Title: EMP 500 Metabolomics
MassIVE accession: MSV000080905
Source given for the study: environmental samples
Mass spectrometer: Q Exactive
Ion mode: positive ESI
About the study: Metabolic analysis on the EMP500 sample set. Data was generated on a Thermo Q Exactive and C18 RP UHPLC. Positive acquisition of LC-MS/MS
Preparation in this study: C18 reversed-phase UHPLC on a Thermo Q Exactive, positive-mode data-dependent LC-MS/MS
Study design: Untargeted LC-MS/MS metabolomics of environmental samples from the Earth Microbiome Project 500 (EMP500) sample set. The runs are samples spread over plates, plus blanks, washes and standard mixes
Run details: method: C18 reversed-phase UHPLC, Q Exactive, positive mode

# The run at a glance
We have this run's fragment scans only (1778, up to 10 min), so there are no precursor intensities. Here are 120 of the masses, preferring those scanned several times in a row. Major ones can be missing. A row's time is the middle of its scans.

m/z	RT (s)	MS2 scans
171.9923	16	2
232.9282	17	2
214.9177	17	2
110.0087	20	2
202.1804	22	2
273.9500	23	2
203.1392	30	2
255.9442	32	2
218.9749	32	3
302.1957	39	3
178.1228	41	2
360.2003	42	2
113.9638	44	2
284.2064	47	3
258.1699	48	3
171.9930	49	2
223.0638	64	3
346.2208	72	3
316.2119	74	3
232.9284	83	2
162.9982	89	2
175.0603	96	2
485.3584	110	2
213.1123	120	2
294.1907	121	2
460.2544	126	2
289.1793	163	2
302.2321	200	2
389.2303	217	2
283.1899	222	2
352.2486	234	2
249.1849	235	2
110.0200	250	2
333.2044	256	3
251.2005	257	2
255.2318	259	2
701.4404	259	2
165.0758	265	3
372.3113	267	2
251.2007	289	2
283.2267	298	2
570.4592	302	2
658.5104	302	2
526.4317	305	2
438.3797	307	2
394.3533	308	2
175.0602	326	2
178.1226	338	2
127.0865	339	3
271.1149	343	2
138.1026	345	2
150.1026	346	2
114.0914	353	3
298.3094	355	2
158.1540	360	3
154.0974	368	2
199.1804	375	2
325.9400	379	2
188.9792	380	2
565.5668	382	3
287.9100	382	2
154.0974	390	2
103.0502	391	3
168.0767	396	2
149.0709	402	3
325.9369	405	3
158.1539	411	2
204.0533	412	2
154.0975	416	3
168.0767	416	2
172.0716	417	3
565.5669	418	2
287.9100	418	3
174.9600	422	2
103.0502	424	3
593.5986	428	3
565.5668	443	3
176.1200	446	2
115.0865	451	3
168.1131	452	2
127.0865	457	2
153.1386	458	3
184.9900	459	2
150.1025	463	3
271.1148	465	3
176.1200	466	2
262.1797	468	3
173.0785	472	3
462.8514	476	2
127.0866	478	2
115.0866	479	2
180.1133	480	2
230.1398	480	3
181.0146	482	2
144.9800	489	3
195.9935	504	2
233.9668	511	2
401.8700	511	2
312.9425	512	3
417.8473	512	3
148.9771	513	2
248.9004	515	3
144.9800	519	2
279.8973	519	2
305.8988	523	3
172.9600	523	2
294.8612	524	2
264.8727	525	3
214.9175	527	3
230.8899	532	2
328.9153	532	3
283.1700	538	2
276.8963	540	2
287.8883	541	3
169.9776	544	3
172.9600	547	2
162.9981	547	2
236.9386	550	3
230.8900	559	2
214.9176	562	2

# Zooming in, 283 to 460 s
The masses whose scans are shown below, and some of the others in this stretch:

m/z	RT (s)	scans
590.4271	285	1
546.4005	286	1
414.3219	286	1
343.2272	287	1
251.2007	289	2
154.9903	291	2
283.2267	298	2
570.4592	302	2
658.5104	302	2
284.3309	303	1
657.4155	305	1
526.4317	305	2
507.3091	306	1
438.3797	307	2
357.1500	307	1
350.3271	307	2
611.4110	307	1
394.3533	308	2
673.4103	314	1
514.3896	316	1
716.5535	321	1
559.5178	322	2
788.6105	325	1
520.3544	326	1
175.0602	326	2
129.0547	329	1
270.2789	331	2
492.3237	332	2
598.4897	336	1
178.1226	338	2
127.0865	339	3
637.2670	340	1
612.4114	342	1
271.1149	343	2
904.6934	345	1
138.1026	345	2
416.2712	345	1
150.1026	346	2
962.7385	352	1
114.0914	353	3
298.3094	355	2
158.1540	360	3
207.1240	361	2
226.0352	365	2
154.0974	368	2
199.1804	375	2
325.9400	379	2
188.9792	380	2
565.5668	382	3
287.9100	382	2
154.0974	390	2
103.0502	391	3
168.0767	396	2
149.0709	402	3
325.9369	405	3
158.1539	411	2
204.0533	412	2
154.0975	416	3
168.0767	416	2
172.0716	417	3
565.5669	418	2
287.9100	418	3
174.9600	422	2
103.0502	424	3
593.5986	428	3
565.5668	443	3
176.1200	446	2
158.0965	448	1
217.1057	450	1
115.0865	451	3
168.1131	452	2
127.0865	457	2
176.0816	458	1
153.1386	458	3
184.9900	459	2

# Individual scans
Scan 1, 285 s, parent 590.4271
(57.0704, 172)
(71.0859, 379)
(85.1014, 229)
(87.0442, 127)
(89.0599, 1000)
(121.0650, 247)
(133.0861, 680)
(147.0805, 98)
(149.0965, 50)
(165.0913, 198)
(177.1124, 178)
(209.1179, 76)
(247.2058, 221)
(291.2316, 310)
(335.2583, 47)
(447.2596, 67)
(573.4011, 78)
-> Fragment formulas: 291.2316 C19H31O2+, 71.0859 C5H11+. [M+NH4]+ of C31H56O9; a weak lead is CCCCCCCCCc1ccc(OCCOCCOCCOCCOCCOCCOCCOCCO)cc1 or something close to it. Class: Phenol ethers.
Chance of each structure for C31H56O9 [M+NH4]+:
- CCCCCCCCCc1ccc(OCCOCCOCCOCCOCCOCCOCCOCCO)cc1: 0.30
- CCCCCCC(C)(C)c1ccc(OCCOCCOCCOCCOCCOCCOCCOCCO)cc1: 0.20
- other: 0.50

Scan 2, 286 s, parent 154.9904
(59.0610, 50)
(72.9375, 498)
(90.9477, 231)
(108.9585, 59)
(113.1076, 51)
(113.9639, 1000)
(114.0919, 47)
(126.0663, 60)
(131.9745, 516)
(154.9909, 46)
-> Likely inorganic or metal-containing ion.

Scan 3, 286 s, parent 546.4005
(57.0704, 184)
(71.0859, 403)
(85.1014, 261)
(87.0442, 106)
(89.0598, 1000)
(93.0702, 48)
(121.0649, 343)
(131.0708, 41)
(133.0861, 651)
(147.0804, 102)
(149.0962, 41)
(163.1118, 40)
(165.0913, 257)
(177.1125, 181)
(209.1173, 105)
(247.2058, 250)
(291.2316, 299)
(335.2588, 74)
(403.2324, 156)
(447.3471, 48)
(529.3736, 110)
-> [M+NH4]+ of C29H52O8; a weak lead is CCCCCCCCCc1ccc(OCCOCCOCCOCCOCCOCCOCCO)cc1 or something close to it. Class: Benzene and substituted derivatives.
Chance of each structure for C29H52O8 [M+NH4]+:
- CCCCCCCCCc1ccc(OCCOCCOCCOCCOCCOCCOCCO)cc1: 0.22
- CCCCCCC(C)(C)c1ccc(OCCOCCOCCOCCOCCOCCOCCO)cc1: 0.18
- other: 0.60

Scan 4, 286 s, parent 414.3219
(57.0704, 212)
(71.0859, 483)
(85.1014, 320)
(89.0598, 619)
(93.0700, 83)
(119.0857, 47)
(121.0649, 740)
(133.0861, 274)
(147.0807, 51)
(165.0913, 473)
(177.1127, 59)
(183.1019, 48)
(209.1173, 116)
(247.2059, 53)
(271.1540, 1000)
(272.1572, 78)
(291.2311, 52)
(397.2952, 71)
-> [M+NH4]+ of C23H40O5; a weak lead is nonoxynol 4, CCCCCCCCCc1ccc(OCCOCCOCCOCCO)cc1 or something close to it.

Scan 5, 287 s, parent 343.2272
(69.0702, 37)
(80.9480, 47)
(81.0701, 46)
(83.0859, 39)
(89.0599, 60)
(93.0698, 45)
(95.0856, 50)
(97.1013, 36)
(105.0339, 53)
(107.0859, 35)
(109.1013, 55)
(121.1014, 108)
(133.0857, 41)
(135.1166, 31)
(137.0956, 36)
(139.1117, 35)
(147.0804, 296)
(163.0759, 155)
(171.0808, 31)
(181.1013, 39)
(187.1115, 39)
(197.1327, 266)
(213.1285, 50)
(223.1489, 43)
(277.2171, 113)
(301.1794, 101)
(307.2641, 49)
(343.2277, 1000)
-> Fragments: 277.2171 C18H29O2+, 197.1327 C15H17+, 163.0759 C10H11O2+, 147.0804 C10H11O+. C22H31O3+; most likely C22H30O3 as [M+H]+. No structure assigned.
Chance of each structure for C22H30O3 [M+H]+:
- COC(=O)CC1(C)CCCC2(C)c3ccc(C(C)C)cc3C(=O)CC12: 0.08
- COC(=O)C1CCC(C)(C)C2CC(=O)c3cc(C(C)C)ccc3C12C: 0.07
- COC(=O)C1(C)CCCC2(C)c3cc(C=O)c(C(C)C)cc3CCC12: 0.07
- CC(=O)c1cc2c(cc1C(C)C)C1(C)CCCC(C)(C(=O)O)C1CC2: 0.03
- other: 0.75

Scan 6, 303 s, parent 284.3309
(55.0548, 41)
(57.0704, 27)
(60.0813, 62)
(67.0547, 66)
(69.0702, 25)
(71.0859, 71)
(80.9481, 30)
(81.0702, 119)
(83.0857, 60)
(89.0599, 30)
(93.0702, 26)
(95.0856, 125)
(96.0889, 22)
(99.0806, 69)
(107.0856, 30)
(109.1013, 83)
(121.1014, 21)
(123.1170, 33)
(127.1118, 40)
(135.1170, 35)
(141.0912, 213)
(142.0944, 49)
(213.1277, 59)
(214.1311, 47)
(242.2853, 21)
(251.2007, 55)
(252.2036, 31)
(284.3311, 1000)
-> Composition C19H42N+; not identified further. This scan alone may not settle the call.

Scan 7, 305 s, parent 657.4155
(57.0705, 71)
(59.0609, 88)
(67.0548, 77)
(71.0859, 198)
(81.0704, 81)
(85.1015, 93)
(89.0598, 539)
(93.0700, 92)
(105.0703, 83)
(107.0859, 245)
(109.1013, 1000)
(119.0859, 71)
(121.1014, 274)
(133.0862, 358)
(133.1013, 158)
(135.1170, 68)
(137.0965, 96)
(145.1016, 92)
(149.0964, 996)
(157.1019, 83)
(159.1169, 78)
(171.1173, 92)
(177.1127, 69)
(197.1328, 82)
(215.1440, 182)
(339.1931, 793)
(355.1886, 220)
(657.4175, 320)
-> Assigned ions: 149.0964 C10H13O+, 121.1014 C9H13+, 109.1013 C8H13+. Tentative composition C42H57O6+. Class: Prenol lipids.
Chance of each structure for C42H58O7 [M+H-H2O]+:
- CC(=O)OC1CC(C)(C)C(=C=CC(=CC=CC(C)=CC=CC=C(C)C=CC=C(C)C(=O)CC23OC2(C)CC(O)CC3(C)C)CO)C(C)(O)C1: 0.15
- other: 0.85

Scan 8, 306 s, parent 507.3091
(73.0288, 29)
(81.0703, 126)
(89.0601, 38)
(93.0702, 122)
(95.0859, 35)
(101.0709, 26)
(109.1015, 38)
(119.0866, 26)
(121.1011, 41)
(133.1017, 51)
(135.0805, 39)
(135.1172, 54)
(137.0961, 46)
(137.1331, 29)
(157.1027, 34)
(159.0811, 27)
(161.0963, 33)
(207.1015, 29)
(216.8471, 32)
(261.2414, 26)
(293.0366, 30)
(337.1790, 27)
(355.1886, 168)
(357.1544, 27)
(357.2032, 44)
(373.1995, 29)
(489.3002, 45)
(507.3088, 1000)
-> C30H44NaO5+; most likely C30H44O5 as [M+Na]+. No structure assigned. Another ion of the same compound would help confirm this.

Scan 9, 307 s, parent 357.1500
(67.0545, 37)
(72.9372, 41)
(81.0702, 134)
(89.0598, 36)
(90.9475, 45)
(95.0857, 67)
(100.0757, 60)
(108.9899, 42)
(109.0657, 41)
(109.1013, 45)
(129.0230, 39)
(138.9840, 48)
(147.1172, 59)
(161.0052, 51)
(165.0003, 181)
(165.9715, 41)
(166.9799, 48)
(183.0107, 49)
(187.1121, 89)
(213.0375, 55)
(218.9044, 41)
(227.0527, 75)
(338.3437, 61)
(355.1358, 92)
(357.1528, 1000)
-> Probably not a sample metabolite as such: iron adduct ion, FeC17H32NOCl+. This scan alone may not settle the call.

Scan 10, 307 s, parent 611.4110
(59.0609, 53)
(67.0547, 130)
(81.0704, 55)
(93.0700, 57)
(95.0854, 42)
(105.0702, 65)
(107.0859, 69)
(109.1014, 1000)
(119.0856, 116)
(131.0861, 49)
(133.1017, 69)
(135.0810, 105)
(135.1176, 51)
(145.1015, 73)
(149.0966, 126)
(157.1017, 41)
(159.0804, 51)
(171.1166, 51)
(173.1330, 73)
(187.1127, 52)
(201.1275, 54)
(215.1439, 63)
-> Candidate ion formulas, none certain: C41H55O4+, score 0.40. Low-mass fragments fit 149.0966 C10H13O+, 135.0810 C9H11O+, 119.0856 C9H11+, 109.1014 C8H13+, 67.0547 C5H7+.

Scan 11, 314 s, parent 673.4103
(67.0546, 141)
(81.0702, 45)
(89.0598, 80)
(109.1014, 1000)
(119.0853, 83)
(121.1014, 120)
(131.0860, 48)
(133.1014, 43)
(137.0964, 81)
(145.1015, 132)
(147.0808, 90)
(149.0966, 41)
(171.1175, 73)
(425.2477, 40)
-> Peaks explained: 145.1015 C11H13+, 109.1014 C8H13+, 67.0546 C5H7+. C42H57O7+; most likely C42H56O7 as [M+H]+. No structure assigned. Class: Prenol lipids.

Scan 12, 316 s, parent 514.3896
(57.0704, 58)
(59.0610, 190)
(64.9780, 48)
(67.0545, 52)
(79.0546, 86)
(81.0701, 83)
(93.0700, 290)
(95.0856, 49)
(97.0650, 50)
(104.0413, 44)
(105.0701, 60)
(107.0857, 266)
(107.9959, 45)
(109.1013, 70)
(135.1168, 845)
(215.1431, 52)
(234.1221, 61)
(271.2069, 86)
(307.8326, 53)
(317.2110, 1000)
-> Assigned ions: 317.2110 C20H29O3+, 135.1168 C10H15+. Tentative composition C32H52NO4+.

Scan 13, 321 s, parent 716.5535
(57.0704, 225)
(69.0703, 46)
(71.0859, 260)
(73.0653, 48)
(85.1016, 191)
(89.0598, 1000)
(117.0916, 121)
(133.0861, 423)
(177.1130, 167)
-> Fragments: 133.0861 C6H13O3+, 89.0598 C4H9O2+, 71.0859 C5H11+. [M+NH4]+ of C36H74O12; a weak lead is CCCCCCCCCCCCCCOCCOCCOCCOCCOCCOCCOCCOCCOCCOCCOCCO or something close to it. Class: Organooxygen compounds.

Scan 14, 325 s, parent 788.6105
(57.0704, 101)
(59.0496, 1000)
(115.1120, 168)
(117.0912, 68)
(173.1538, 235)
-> Assigned ions: 173.1538 C10H21O2+, 117.0912 C6H13O2+, 115.1120 C7H15O+, 59.0496 C3H7O+, 57.0704 C4H9+. C40H86NO13+; most likely C40H82O13 as [M+NH4]+. No structure assigned. Class: Organooxygen compounds.
Chance of each structure for C40H82O13 [M+NH4]+:
- CCCCOCC(C)OCC(C)OCC(C)OCC(C)OCC(C)OCC(C)OCC(C)OCC(C)OCC(C)OCC(C)OCC(C)OCC(C)O: 0.40
- CCCCOC(C)COC(C)COC(C)COC(C)COC(C)COC(C)COC(C)COC(C)COC(C)COC(C)COC(C)COC(C)CO: 0.26
- other: 0.34

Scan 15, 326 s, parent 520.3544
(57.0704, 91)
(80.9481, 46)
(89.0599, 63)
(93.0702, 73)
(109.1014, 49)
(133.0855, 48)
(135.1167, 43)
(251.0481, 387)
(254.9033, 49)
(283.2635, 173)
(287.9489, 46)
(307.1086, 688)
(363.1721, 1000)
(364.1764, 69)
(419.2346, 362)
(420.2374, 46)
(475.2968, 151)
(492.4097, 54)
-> Peaks explained: 363.1721 C20H28O4P+, 307.1086 C16H20O4P+. Tentatively bis(2,4-ditert-butylphenyl) ethyl phosphate, CCOP(=O)(Oc1ccc(C(C)(C)C)cc1C(C)(C)C)Oc1ccc(C(C)(C)C)cc1C(C)(C)C (C30H47O4P, [M+NH4]+).
Chance of each structure for C30H47O4P [M+NH4]+:
- bis(2,4-ditert-butylphenyl) ethyl phosphate, CCOP(=O)(Oc1ccc(C(C)(C)C)cc1C(C)(C)C)Oc1ccc(C(C)(C)C)cc1C(C)(C)C: 0.64
- other: 0.36

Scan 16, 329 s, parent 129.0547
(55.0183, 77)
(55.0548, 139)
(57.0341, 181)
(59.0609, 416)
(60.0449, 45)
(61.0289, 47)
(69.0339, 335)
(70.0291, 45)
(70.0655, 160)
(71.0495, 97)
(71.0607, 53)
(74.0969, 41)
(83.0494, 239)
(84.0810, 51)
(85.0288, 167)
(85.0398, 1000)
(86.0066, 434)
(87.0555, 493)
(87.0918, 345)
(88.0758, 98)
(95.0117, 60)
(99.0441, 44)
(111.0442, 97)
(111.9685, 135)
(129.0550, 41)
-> Precursor loses CH2O2 to 83.0494, C2H4O2 to 69.0339, C2H2O3 to 55.0548. Low-mass fragments fit 87.0555 C3H7N2O+, 85.0398 C3H5N2O+, 83.0494 C5H7O+, 69.0339 C4H5O+, 59.0609 C2H7N2+.

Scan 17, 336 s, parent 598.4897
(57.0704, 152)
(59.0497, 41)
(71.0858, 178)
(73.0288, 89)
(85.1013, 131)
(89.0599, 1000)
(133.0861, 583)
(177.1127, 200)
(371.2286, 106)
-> Assigned ions: 371.2286 C16H35O9+, 85.1013 C6H13+, 71.0858 C5H11+, 57.0704 C4H9+. [M+NH4]+ of C31H64O9; a weak lead is CCCCCCCCCCCCCCCOCCOCCOCCOCCOCCOCCOCCOCCO or something close to it. Class: Organooxygen compounds.

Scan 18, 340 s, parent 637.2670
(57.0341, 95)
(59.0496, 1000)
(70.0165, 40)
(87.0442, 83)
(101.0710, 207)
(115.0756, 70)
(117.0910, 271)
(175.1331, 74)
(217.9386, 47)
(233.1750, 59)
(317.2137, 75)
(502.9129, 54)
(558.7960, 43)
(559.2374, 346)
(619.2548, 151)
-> Tentative composition C36H37N4O7+. Another ion of the same compound would help confirm this.

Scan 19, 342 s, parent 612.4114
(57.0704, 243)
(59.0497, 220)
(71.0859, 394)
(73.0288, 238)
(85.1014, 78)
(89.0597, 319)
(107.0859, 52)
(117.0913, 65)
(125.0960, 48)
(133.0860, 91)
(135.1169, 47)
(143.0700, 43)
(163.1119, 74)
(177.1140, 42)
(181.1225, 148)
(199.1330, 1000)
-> C33H58NO9+; most likely C33H54O9 as [M+NH4]+. No structure assigned. This scan alone may not settle the call.
Chance of each structure for C33H54O9 [M+NH4]+:
- CCC1CC2CCC(O2)C(C)C(=O)OC(CC)CC2CCC(O2)C(C)C(=O)OC(CC)CC2CCC(O2)C(C)C(=O)O1 (in silico): 0.13
- other: 0.87

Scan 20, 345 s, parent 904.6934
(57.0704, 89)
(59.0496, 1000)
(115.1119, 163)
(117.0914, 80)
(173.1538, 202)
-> Peaks explained: 173.1538 C10H21O2+, 59.0496 C3H7O+. Tentative composition C46H98NO15+.

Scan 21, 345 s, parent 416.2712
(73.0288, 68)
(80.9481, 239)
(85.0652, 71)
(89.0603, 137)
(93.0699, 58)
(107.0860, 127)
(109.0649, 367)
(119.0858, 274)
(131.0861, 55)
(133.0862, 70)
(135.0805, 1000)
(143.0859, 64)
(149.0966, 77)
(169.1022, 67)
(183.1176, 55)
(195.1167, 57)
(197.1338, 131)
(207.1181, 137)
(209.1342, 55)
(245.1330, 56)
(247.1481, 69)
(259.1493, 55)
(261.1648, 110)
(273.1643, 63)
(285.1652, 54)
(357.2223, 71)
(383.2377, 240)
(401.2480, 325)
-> Low-mass fragments fit 135.0805 C9H11O+, 119.0858 C9H11+, 109.0649 C7H9O+, 107.0860 C8H11+, 89.0603 C4H9O2+.

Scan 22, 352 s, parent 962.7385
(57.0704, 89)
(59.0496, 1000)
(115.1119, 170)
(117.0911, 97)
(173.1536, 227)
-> Low-mass fragments fit 117.0911 C6H13O2+, 115.1119 C7H15O+, 59.0496 C3H7O+, 57.0704 C4H9+.

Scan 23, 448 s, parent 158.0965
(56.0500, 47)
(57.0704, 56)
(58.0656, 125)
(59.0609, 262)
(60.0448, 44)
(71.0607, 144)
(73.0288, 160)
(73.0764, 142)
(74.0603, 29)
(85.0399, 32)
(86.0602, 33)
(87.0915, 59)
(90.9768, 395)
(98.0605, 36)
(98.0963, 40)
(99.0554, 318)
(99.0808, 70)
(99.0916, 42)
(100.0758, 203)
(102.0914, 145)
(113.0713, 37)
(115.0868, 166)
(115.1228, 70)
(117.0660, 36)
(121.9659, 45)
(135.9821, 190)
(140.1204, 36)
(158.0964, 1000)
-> Tentative composition C11H12N+. Another ion of the same compound would help confirm this.

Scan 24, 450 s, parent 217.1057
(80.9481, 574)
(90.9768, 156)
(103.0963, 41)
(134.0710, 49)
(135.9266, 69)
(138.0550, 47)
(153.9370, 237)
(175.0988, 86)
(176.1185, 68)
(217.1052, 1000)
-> Likely inorganic or metal-containing ion. This scan alone may not settle the call.

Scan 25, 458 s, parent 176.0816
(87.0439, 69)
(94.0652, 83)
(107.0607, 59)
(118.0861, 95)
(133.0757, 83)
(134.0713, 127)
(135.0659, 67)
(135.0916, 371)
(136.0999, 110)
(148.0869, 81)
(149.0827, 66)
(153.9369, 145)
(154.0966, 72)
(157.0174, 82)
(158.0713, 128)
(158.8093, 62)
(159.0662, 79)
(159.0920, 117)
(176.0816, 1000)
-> Fragments: 158.0713 C9H8N3+, 134.0713 C7H8N3+. C9H10N3O+; most likely C9H9N3O as [M+H]+. No structure assigned.

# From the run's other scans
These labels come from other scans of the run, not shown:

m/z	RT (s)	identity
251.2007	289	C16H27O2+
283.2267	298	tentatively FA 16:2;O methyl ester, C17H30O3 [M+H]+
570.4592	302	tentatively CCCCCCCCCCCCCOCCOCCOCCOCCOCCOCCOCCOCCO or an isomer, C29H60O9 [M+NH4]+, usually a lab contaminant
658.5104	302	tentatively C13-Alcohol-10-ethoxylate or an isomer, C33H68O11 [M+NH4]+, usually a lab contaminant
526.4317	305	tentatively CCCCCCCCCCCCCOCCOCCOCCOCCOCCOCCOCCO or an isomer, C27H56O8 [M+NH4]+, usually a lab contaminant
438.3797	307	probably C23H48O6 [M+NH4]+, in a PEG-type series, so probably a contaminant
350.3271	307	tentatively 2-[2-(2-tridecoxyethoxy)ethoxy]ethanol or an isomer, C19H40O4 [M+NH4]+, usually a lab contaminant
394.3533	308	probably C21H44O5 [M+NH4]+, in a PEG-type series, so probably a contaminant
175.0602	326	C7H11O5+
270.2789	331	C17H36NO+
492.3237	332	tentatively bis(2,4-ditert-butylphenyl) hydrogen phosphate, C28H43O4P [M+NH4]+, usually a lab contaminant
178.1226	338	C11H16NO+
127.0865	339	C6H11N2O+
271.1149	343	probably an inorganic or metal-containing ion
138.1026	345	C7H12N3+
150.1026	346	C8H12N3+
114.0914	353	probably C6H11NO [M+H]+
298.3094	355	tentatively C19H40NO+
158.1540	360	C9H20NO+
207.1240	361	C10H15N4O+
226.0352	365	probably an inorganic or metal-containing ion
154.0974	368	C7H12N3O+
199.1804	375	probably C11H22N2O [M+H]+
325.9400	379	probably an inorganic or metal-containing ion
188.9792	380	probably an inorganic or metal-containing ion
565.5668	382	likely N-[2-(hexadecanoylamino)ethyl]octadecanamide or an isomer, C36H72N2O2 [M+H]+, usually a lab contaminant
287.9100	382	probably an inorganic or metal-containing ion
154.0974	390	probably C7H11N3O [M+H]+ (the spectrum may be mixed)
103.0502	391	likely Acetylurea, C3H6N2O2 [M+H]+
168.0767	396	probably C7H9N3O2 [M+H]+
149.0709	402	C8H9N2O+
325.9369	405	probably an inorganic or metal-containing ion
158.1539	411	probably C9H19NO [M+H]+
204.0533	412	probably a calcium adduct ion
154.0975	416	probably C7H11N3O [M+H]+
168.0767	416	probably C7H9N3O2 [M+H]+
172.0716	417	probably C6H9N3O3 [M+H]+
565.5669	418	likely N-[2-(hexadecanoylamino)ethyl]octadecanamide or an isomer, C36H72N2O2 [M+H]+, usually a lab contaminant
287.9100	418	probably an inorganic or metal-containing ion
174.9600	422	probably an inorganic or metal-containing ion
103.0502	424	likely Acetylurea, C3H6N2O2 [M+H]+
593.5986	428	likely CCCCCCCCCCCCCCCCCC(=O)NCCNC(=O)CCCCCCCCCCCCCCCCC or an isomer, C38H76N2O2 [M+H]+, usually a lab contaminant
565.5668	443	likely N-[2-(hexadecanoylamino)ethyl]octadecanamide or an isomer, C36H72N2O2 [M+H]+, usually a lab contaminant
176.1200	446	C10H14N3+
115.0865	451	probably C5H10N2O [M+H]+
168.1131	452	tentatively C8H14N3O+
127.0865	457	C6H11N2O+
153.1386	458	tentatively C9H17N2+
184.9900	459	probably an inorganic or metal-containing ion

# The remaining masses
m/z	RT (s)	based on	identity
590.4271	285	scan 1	tentatively CCCCCCCCCc1ccc(OCCOCCOCCOCCOCCOCCOCCOCCO)cc1 or an isomer, C31H56O9 [M+NH4]+, usually a lab contaminant
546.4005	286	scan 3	tentatively CCCCCCCCCc1ccc(OCCOCCOCCOCCOCCOCCOCCO)cc1 or an isomer, C29H52O8 [M+NH4]+, usually a lab contaminant
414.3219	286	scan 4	tentatively nonoxynol 4 or an isomer, C23H40O5 [M+NH4]+, usually a lab contaminant
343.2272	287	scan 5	probably C22H30O3 [M+H]+
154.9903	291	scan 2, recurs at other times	probably an inorganic or metal-containing ion (perhaps background, or a peak's tail)
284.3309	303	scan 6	probably C19H42N+
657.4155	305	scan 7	tentatively C42H57O6+
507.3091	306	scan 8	probably C30H44O5 [M+Na]+
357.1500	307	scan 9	probably an iron adduct ion
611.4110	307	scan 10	unassigned
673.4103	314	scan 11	probably C42H56O7 [M+H]+
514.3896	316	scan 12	tentatively C32H52NO4+
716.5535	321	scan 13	tentatively CCCCCCCCCCCCCCOCCOCCOCCOCCOCCOCCOCCOCCOCCOCCOCCO or an isomer, C36H74O12 [M+NH4]+, usually a lab contaminant
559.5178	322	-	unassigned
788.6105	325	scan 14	probably C40H82O13 [M+NH4]+
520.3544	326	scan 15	tentatively bis(2,4-ditert-butylphenyl) ethyl phosphate, C30H47O4P [M+NH4]+, usually a lab contaminant
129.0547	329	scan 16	unassigned
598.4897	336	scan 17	tentatively CCCCCCCCCCCCCCCOCCOCCOCCOCCOCCOCCOCCOCCO or an isomer, C31H64O9 [M+NH4]+, usually a lab contaminant
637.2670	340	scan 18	tentatively C36H37N4O7+
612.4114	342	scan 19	probably C33H54O9 [M+NH4]+
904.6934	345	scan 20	tentatively C46H98NO15+
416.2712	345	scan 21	unassigned
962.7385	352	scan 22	unassigned
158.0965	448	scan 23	tentatively C11H12N+
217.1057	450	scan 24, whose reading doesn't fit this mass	unassigned
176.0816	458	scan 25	probably C9H9N3O [M+H]+